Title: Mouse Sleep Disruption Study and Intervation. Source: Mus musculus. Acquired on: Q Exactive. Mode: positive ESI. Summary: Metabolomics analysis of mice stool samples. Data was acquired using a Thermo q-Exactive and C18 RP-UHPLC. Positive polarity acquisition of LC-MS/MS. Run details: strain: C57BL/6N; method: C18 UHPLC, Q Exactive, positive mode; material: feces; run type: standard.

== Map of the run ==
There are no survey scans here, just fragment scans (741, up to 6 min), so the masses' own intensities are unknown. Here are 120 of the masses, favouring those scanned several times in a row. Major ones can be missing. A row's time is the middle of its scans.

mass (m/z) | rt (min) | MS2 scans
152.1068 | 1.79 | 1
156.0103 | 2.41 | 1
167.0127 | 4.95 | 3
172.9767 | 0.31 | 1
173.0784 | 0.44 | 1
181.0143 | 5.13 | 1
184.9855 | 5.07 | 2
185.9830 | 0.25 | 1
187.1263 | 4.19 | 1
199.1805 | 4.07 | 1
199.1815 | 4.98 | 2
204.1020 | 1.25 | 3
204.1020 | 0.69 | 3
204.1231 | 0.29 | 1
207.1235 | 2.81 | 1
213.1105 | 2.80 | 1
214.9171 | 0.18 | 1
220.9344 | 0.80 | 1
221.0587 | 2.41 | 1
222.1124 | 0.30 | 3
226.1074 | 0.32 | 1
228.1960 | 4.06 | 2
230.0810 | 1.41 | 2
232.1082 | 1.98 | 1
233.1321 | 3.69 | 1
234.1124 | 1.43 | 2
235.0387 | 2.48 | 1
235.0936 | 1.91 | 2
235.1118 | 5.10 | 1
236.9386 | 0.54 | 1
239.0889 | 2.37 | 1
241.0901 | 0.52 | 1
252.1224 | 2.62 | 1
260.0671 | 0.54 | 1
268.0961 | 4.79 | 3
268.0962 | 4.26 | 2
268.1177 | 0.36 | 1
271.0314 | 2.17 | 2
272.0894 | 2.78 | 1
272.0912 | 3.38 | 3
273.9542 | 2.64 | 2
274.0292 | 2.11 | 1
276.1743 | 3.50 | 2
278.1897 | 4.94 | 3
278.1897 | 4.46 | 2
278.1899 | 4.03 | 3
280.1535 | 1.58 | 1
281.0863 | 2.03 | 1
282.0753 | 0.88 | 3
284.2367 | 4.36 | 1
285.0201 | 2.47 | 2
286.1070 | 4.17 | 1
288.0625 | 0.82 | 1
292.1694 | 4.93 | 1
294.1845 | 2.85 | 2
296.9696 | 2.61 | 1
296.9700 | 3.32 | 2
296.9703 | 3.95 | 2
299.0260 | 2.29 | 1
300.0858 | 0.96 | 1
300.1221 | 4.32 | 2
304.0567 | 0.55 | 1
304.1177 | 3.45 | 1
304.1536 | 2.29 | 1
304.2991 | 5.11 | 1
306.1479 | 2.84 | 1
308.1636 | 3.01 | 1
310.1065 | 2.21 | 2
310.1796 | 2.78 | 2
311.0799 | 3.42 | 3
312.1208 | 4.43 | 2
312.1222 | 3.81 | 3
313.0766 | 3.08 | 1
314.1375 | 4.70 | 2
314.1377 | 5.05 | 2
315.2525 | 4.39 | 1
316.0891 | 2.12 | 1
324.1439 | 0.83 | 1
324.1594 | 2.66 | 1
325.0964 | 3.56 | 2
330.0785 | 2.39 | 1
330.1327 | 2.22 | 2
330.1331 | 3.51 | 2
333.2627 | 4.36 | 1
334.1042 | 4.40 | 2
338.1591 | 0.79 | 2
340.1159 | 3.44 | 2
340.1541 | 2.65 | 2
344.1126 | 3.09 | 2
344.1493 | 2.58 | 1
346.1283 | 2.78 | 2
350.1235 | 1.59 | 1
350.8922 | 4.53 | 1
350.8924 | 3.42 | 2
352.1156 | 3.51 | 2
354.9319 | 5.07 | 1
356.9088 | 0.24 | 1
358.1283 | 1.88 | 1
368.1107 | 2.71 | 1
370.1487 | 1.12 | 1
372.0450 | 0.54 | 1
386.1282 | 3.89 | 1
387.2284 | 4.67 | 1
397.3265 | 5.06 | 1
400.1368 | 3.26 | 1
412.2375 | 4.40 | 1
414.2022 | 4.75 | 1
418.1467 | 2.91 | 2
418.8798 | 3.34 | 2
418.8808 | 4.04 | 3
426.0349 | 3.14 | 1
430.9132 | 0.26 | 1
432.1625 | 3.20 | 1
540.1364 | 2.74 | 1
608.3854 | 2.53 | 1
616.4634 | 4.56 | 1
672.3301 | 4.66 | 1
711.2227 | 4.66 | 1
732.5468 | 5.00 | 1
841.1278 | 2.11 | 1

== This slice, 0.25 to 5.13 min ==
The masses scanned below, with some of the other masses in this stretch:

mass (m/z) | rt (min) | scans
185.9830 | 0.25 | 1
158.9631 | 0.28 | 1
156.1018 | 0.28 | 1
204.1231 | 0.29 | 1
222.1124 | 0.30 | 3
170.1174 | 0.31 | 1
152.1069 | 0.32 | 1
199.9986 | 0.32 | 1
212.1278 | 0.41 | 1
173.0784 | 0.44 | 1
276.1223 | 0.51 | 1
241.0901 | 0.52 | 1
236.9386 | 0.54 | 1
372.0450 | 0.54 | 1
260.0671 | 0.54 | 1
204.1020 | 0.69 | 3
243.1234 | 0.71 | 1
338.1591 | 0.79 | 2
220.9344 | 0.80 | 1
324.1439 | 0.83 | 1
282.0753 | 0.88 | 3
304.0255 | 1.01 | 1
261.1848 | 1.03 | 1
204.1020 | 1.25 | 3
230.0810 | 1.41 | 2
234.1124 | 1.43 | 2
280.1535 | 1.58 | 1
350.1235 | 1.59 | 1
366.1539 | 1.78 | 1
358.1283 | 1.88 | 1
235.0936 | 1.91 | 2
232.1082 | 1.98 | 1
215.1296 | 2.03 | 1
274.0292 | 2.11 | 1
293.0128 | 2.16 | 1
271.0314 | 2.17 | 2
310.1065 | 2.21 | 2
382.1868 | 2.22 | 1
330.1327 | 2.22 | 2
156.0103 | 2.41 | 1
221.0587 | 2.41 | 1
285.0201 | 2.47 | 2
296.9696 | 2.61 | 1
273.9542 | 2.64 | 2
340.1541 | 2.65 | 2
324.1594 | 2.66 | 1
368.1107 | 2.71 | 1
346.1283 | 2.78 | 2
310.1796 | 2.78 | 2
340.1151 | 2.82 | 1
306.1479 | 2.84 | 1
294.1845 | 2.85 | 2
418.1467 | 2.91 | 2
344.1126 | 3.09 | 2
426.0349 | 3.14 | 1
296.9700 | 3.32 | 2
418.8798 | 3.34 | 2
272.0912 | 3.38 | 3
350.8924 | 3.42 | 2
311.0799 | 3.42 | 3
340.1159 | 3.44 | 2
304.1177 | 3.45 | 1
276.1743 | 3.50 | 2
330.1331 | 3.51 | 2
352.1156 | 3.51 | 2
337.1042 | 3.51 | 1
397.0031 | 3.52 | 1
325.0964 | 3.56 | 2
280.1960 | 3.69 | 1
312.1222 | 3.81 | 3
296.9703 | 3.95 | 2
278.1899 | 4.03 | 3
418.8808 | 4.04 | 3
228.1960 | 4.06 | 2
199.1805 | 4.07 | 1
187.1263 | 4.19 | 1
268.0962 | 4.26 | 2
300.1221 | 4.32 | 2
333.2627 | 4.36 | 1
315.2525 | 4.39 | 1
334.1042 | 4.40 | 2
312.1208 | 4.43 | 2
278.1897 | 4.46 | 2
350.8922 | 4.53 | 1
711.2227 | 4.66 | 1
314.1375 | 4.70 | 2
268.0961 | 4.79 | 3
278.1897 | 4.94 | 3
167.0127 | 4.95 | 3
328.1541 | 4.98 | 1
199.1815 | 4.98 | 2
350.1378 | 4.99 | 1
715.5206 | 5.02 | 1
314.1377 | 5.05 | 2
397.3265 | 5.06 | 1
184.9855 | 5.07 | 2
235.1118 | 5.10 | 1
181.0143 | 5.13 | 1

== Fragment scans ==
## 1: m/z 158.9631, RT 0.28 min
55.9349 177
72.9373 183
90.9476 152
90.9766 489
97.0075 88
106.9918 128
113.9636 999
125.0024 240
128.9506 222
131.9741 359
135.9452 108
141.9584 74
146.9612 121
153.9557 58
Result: Likely salt cluster ion. (p = 0.80)

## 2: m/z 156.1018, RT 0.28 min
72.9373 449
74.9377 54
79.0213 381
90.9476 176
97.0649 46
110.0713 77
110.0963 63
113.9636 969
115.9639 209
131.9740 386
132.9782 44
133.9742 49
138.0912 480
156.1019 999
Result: Ion formula C8H14NO2+; adduct and structure open. May be an in-source fragment. Some main peaks are unassigned, so the spectrum may be mixed.

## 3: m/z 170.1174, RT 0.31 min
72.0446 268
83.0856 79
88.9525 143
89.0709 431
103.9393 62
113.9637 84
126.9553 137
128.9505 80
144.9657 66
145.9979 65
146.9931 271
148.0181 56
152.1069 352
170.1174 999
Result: Tentative composition C9H16NO2+.

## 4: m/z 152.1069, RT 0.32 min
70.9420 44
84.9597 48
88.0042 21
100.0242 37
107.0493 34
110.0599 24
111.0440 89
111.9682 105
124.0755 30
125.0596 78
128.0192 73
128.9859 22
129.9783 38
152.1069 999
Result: Tentative composition C9H14NO+. A better scan would help confirm this.

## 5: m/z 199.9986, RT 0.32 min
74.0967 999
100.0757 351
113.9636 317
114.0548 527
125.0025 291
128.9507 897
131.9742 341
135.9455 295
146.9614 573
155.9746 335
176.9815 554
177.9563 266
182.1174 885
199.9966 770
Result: Likely metal adduct ion. (p = 0.56)

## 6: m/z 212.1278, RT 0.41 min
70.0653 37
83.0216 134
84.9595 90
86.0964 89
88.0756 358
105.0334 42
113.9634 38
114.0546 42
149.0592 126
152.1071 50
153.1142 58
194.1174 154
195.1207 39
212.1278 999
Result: Likely formula C11H17NO3 ([M+H]+, ion C11H18NO3+). (p = 0.84).
Annotated peaks:
- m/z 70.0653 C4H8N+
- m/z 86.0964 C5H12N+
- m/z 88.0756 C4H10NO+
- m/z 105.0334 C7H5O+
- m/z 114.0546 C5H8NO2+ loss of C6H10O
- m/z 149.0592 C9H9O2+
- m/z 152.1071 C9H14NO+ loss of C2H4O2
- m/z 194.1174 C11H16NO2+ loss of H2O
- m/z 212.1278 precursor

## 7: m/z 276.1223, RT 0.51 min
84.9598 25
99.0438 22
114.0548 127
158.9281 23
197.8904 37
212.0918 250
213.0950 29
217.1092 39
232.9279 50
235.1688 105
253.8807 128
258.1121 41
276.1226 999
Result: Tentative composition C13H19NNaO4+. Another ion of the same compound would help confirm this. (p = 0.56).
Annotated peaks:
- m/z 99.0438 C5H7O2+
- m/z 114.0548 C5H8NO2+
- m/z 212.0918 C10H14NO4+ loss of C3H5Na
- m/z 217.1092 C13H15NO2+•
- m/z 276.1226 precursor

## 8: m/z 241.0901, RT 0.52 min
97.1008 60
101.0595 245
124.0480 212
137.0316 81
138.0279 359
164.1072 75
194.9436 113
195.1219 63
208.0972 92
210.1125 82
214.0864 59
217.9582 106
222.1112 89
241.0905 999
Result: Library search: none. No confident formula.

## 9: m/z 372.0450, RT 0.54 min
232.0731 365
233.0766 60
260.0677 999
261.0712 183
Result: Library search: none. Tentative formulas, best first: C10H19N3O6PS2+ 0.09.

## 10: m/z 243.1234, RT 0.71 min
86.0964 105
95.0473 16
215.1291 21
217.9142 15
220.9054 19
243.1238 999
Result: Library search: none. Tentative formulas, best first: C13H15N4O+ 0.82. If right, neutral C13H14N4O, [M+H]+. Neutral losses: CO to 215.1291.

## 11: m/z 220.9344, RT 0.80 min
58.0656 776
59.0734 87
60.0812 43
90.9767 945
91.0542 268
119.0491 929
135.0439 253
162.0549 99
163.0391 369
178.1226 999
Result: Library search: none. No confident formula.

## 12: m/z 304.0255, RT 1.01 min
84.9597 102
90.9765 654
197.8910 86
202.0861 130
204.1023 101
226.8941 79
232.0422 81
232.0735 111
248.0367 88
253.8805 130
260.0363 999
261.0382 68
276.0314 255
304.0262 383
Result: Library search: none. No confident formula. Neutral losses: CO to 276.0314, CO2 to 260.0363.

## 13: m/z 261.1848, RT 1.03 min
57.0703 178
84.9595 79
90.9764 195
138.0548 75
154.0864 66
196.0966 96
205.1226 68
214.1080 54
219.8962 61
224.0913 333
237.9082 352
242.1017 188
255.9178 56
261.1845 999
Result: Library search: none. No confident formula. Neutral losses: C4H8 to 205.1226.

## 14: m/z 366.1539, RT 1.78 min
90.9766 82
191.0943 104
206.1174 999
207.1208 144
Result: Tentative composition C18H24NO7+. (p = 0.59).
Annotated peaks:
- m/z 191.0943 C11H13NO2+•
- m/z 206.1174 C12H16NO2+

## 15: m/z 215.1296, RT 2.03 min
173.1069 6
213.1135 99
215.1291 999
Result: Ion formula C12H15N4+; adduct and structure open.

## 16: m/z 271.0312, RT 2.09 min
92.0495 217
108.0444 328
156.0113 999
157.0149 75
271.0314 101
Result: Putatively sulfamethizole (C9H10N4O2S2, [M+H]+): Cc1nnc(NS(=O)(=O)c2ccc(N)cc2)s1. (Benzenoids / Benzene and substituted derivatives).
Annotated peaks:
- m/z 92.0495 C6H6N+
- m/z 108.0444 C6H6NO+
- m/z 156.0113 C6H6NO2S+
- m/z 271.0314 precursor

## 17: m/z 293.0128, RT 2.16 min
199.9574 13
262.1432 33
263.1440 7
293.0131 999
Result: Comes out with scan 16, and together they fit one molecule, C9H10N4O2S2, as [M+H]+ there and [M+Na]+ here. That would make the ion C9H10N4NaO2S2+.

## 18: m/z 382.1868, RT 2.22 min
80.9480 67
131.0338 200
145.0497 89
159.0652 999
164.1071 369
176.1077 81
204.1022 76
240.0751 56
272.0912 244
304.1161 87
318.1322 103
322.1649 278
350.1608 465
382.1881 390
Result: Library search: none. No confident formula. Neutral losses: CH4O to 350.1608, C2H4O2 to 322.1649.

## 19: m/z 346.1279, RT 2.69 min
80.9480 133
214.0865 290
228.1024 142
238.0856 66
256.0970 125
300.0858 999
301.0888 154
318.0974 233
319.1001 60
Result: Likely formula C18H19NO6 ([M+H]+, ion C18H20NO6+). A better scan would help confirm this. (p = 0.85).
Annotated peaks:
- m/z 214.0865 C13H12NO2+
- m/z 228.1024 C14H14NO2+
- m/z 238.0856 C15H12NO2+
- m/z 256.0970 C15H14NO3+ loss of C3H6O3
- m/z 300.0858 C16H14NO5+ loss of C2H6O
- m/z 318.0974 C16H16NO6+ loss of C2H4

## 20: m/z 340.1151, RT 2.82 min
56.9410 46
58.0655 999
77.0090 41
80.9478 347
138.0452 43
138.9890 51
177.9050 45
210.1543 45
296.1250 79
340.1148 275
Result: Likely formula C17H19NO5 ([M+Na]+, ion C17H19NNaO5+). Another ion of the same compound would help confirm this. (p = 0.81).
Annotated peaks:
- m/z 58.0655 C3H8N+
- m/z 296.1250 C16H19NNaO3+ loss of CO2
- m/z 340.1148 precursor

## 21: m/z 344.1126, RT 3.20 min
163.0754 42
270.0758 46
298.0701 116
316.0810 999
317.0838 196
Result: Likely formula C18H17NO6 ([M+H]+, ion C18H18NO6+). (p = 0.77).
Annotated peaks:
- m/z 163.0754 C10H11O2+
- m/z 270.0758 C15H12NO4+ loss of C3H6O2
- m/z 298.0701 C16H12NO5+ loss of C2H6O
- m/z 316.0810 C16H14NO6+ loss of C2H4

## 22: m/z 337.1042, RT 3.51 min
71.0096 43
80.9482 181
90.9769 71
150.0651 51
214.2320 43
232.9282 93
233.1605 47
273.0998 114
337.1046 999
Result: Tentative composition C18H18NaO5+. A better scan would help confirm this.

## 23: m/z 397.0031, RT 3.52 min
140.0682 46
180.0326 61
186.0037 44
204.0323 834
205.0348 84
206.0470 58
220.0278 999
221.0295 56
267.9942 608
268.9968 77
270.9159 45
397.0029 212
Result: Likely formula C14H10Cl2N6O2S ([M+H]+, ion C14H11Cl2N6O2S+). (p = 0.72) Class: Benzene and substituted derivatives. A better scan would help confirm this.

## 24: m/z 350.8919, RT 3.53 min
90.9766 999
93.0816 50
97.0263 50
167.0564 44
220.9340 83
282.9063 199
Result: Likely inorganic or metal-containing ion. (p = 0.80)

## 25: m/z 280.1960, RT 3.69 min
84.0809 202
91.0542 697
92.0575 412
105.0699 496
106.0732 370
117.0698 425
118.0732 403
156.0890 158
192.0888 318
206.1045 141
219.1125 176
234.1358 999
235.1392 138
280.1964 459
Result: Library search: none. No confident formula.

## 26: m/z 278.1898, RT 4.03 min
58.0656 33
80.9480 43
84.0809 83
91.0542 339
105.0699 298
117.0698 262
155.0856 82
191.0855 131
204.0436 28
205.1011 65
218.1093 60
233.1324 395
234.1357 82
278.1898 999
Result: Ion formula C20H24N+; adduct and structure open. (p = 1.00). Class: Dibenzocycloheptenes.
Annotated peaks:
- m/z 58.0656 C3H8N+
- m/z 84.0809 C5H10N+
- m/z 91.0542 C7H7+
- m/z 105.0699 C8H9+
- m/z 117.0698 C9H9+
- m/z 155.0856 C12H11+
- m/z 191.0855 C15H11+ loss of C5H13N
- m/z 205.1011 C16H13+ loss of C4H11N
- m/z 218.1093 C17H14+•
- m/z 233.1324 C18H17+ loss of C2H7N
- m/z 278.1898 precursor

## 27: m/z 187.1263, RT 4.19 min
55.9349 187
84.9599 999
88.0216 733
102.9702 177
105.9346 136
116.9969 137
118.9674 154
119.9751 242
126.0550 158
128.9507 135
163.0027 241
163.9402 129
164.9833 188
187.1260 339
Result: Tentative composition C9H19N2S+. This spectrum alone may not be enough to confirm it. Some main peaks are unassigned, so the spectrum may be mixed.

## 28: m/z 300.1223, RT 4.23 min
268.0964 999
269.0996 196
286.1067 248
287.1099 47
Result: Likely formula C17H17NO4 ([M+H]+, ion C17H18NO4+). (p = 0.99). Class: Coumarins and derivatives.
Possible structures for C17H17NO4 [M+H]+ (probability):
- COC(=O)c1cc2cc3c4c(c2oc1=O)CCCN4CCC3 (in silico): 0.20
- other: 0.80
Annotated peaks:
- m/z 268.0964 C16H14NO3+ loss of CH4O
- m/z 286.1067 C16H16NO4+ loss of CH2

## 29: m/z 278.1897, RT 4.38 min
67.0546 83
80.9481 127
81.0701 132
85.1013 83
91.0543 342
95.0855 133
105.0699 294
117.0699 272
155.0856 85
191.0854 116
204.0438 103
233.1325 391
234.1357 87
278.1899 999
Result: Ion formula C20H24N+; adduct and structure open. (p = 1.00). Class: Dibenzocycloheptenes.
Annotated peaks:
- m/z 67.0546 C5H7+
- m/z 81.0701 C6H9+
- m/z 85.1013 C6H13+
- m/z 91.0543 C7H7+
- m/z 95.0855 C7H11+
- m/z 105.0699 C8H9+
- m/z 117.0699 C9H9+
- m/z 155.0856 C12H11+
- m/z 191.0854 C15H11+ loss of C5H13N
- m/z 233.1325 C18H17+ loss of C2H7N
- m/z 278.1899 precursor

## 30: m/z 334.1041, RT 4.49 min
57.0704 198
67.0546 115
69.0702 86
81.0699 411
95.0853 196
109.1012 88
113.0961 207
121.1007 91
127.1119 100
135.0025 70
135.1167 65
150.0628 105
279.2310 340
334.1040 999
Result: Likely formula C18H17NO4 ([M+Na]+, ion C18H17NNaO4+). Another ion of the same compound would help confirm this. (p = 0.90).
Annotated peaks:
- m/z 57.0704 C4H9+
- m/z 67.0546 C5H7+
- m/z 69.0702 C5H9+
- m/z 81.0699 C6H9+
- m/z 95.0853 C7H11+
- m/z 109.1012 C8H13+
- m/z 121.1007 C9H13+
- m/z 334.1040 precursor

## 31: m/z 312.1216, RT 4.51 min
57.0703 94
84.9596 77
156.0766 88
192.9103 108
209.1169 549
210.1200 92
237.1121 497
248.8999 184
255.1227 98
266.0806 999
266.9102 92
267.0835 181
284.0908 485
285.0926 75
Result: Comes out with scan 30, and together they fit one molecule, C18H17NO4, as [M+Na]+ there and [M+H]+ here. So this ion is probably C18H18NO4+.

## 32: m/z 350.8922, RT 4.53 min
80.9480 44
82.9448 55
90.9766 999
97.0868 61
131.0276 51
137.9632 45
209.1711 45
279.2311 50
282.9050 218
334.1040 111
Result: Likely inorganic or metal-containing ion. A better scan would help confirm this. (p = 0.77)

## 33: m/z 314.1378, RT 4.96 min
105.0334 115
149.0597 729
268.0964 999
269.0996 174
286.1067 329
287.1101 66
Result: Ion formula C18H20NO4+; adduct and structure open. (p = 1.00). Class: Coumarins and derivatives.
Annotated peaks:
- m/z 105.0334 C7H5O+
- m/z 149.0597 C9H9O2+
- m/z 268.0964 C16H14NO3+ loss of C2H6O
- m/z 286.1067 C16H16NO4+ loss of C2H4

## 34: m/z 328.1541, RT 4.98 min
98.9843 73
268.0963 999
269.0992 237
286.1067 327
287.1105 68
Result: Likely formula C19H21NO4 ([M+H]+, ion C19H22NO4+). (p = 0.98).
Possible structures for C19H21NO4 [M+H]+ (probability):
- CC(C)OC(=O)c1cc2cc3c4c(c2oc1=O)CCCN4CCC3: 0.46
- CCCOC(=O)c1cc2cc3c4c(c2oc1=O)CCCN4CCC3 (in silico): 0.03
- other: 0.51
Annotated peaks:
- m/z 268.0963 C16H14NO3+ loss of C3H8O
- m/z 286.1067 C16H16NO4+ loss of C3H6

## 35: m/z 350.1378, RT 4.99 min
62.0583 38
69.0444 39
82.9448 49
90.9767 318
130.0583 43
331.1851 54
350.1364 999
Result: Appears at about the same time as scan 34, and together they fit one molecule, C19H21NO4, as [M+H]+ there and [M+Na]+ here. That would make the ion C19H21NNaO4+.

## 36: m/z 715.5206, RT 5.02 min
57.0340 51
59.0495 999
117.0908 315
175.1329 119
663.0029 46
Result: Best structure, with high confidence: PPG (12), CC(O)COC(C)COC(C)COC(C)COC(C)COC(C)COC(C)COC(C)COC(C)COC(C)COC(C)COC(C)CO (C36H74O13, [M+H]+). (p = 0.96). Class: Organooxygen compounds.
Possible structures for C36H74O13 [M+H]+ (probability):
- PPG (12), CC(O)COC(C)COC(C)COC(C)COC(C)COC(C)COC(C)COC(C)COC(C)COC(C)COC(C)COC(C)CO: 0.96
- other: 0.04
Annotated peaks:
- m/z 57.0340 C3H5O+
- m/z 59.0495 C3H7O+
- m/z 117.0908 C6H13O2+
- m/z 175.1329 C9H19O3+

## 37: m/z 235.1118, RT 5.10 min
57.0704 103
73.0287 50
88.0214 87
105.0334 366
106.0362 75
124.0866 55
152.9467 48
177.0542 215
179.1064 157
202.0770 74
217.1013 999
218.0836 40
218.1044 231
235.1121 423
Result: Tentative composition C17H15O+. This spectrum alone may not be enough to confirm it. (p = 0.78).
Annotated peaks:
- m/z 105.0334 C7H5O+
- m/z 217.1013 C17H13+ loss of H2O
- m/z 235.1121 precursor

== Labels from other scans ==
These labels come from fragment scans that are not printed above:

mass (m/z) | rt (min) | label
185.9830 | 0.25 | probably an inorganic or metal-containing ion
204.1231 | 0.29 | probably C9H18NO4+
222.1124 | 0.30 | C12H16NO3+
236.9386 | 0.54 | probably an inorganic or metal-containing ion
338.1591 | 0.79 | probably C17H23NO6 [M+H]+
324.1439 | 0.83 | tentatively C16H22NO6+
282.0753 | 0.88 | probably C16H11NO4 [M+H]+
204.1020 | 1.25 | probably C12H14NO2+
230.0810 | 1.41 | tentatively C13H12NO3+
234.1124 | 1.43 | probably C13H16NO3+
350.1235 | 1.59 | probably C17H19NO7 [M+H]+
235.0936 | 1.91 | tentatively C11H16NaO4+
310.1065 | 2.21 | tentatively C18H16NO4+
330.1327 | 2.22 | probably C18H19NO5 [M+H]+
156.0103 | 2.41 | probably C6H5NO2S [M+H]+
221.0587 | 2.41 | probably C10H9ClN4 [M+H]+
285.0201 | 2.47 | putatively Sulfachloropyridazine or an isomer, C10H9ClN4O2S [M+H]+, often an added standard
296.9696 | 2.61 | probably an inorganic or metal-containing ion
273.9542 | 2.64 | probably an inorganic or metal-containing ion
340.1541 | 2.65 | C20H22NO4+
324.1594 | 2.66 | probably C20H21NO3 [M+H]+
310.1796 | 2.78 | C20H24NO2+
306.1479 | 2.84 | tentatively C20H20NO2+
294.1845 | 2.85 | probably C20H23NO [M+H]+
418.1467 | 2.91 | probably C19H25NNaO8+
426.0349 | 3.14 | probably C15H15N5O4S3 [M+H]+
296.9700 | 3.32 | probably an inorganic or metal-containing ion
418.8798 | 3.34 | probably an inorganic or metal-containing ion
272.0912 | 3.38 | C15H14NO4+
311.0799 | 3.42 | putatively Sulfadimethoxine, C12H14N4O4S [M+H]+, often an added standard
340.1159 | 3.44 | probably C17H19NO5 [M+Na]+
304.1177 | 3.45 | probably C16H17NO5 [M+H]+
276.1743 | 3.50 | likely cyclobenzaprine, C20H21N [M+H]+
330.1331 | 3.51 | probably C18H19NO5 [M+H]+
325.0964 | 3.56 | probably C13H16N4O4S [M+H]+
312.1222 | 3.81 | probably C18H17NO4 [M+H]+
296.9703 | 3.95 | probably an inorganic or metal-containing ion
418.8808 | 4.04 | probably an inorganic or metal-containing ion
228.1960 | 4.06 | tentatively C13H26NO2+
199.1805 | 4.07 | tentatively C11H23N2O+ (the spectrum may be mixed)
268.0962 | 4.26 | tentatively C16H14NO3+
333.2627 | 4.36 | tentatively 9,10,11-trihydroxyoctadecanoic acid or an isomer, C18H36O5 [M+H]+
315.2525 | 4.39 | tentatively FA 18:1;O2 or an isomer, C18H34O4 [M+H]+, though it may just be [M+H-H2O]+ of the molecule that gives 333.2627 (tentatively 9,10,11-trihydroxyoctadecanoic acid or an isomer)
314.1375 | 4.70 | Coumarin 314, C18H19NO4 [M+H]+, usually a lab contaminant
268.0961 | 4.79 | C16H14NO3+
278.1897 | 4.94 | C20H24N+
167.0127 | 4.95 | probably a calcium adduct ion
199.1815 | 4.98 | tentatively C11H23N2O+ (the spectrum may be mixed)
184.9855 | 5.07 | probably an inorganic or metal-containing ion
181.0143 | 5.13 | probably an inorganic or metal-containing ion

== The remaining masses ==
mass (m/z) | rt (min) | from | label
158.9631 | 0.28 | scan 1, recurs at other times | probably a salt cluster ion (perhaps background, or a peak's tail)
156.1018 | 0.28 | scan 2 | probably C8H14NO2+ (the spectrum may be mixed)
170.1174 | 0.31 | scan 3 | tentatively C9H16NO2+
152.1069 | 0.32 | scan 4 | tentatively C9H14NO+
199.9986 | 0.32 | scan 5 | probably a metal adduct ion
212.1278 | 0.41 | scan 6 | probably C11H17NO3 [M+H]+
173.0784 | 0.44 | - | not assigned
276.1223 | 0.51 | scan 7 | tentatively C13H19NNaO4+
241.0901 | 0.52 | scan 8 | not assigned
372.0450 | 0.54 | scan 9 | not assigned
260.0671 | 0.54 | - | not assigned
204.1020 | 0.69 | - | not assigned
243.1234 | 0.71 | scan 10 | not assigned
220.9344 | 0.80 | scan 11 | not assigned
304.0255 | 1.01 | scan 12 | not assigned
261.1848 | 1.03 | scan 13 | not assigned
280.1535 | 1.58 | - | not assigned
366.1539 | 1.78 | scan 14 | tentatively C18H24NO7+
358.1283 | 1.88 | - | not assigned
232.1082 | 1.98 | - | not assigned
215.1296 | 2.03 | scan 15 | probably C12H15N4+
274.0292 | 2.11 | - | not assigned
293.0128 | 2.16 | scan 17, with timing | probably [M+Na]+ of the molecule that gives 271.0314 (putatively sulfamethizole), often an added standard
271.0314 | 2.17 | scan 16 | putatively sulfamethizole, C9H10N4O2S2 [M+H]+, often an added standard
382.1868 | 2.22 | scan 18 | not assigned
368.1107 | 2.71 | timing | probably [M+Na]+ of the molecule that gives 346.1283 (C18H19NO6)
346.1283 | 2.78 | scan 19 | probably C18H19NO6 [M+H]+
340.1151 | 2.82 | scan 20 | probably C17H19NO5 [M+Na]+
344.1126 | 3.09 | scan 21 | probably C18H17NO6 [M+H]+
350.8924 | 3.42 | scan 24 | probably an inorganic or metal-containing ion
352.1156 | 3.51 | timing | probably [M+Na]+ of the molecule that gives 330.1331 (C18H19NO5)
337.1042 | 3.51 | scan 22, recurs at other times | tentatively C18H18NaO5+ (perhaps background, or a peak's tail)
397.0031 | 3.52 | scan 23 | probably C14H10Cl2N6O2S [M+H]+
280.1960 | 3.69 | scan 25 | not assigned
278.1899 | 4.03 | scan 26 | C20H24N+
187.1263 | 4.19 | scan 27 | tentatively C9H19N2S+ (the spectrum may be mixed)
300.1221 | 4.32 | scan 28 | probably C17H17NO4 [M+H]+
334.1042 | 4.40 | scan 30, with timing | probably [M+Na]+ of the molecule that gives 312.1208 (C18H17NO4)
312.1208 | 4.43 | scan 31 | probably C18H17NO4 [M+H]+
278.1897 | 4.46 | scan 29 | C20H24N+
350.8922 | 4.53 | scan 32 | probably an inorganic or metal-containing ion
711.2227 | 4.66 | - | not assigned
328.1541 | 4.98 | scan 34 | probably C19H21NO4 [M+H]+
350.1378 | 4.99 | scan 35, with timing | probably [M+Na]+ of the molecule that gives 328.1541 (C19H21NO4)
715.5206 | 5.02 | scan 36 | PPG (12), C36H74O13 [M+H]+, usually a lab contaminant
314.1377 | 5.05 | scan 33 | C18H20NO4+
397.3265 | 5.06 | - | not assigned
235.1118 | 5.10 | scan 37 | tentatively C17H15O+

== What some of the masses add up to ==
- At 2.17 min, 2 masses probably come from one molecule, putatively sulfamethizole (C9H10N4O2S2), often an added standard: 271.0314 [M+H]+ and 293.0128 [M+Na]+.
- At 2.78 min, 2 masses probably come from one molecule, C18H19NO6: 346.1283 [M+H]+ and 368.1107 [M+Na]+.
- At 3.51 min, 2 masses probably come from one molecule, C18H19NO5: 330.1331 [M+H]+ and 352.1156 [M+Na]+.
- At 4.43 min, 2 masses probably come from one molecule, C18H17NO4: 312.1208 [M+H]+ and 334.1042 [M+Na]+.
- At 4.98 min, 2 masses probably come from one molecule, C19H21NO4: 328.1541 [M+H]+ and 350.1378 [M+Na]+.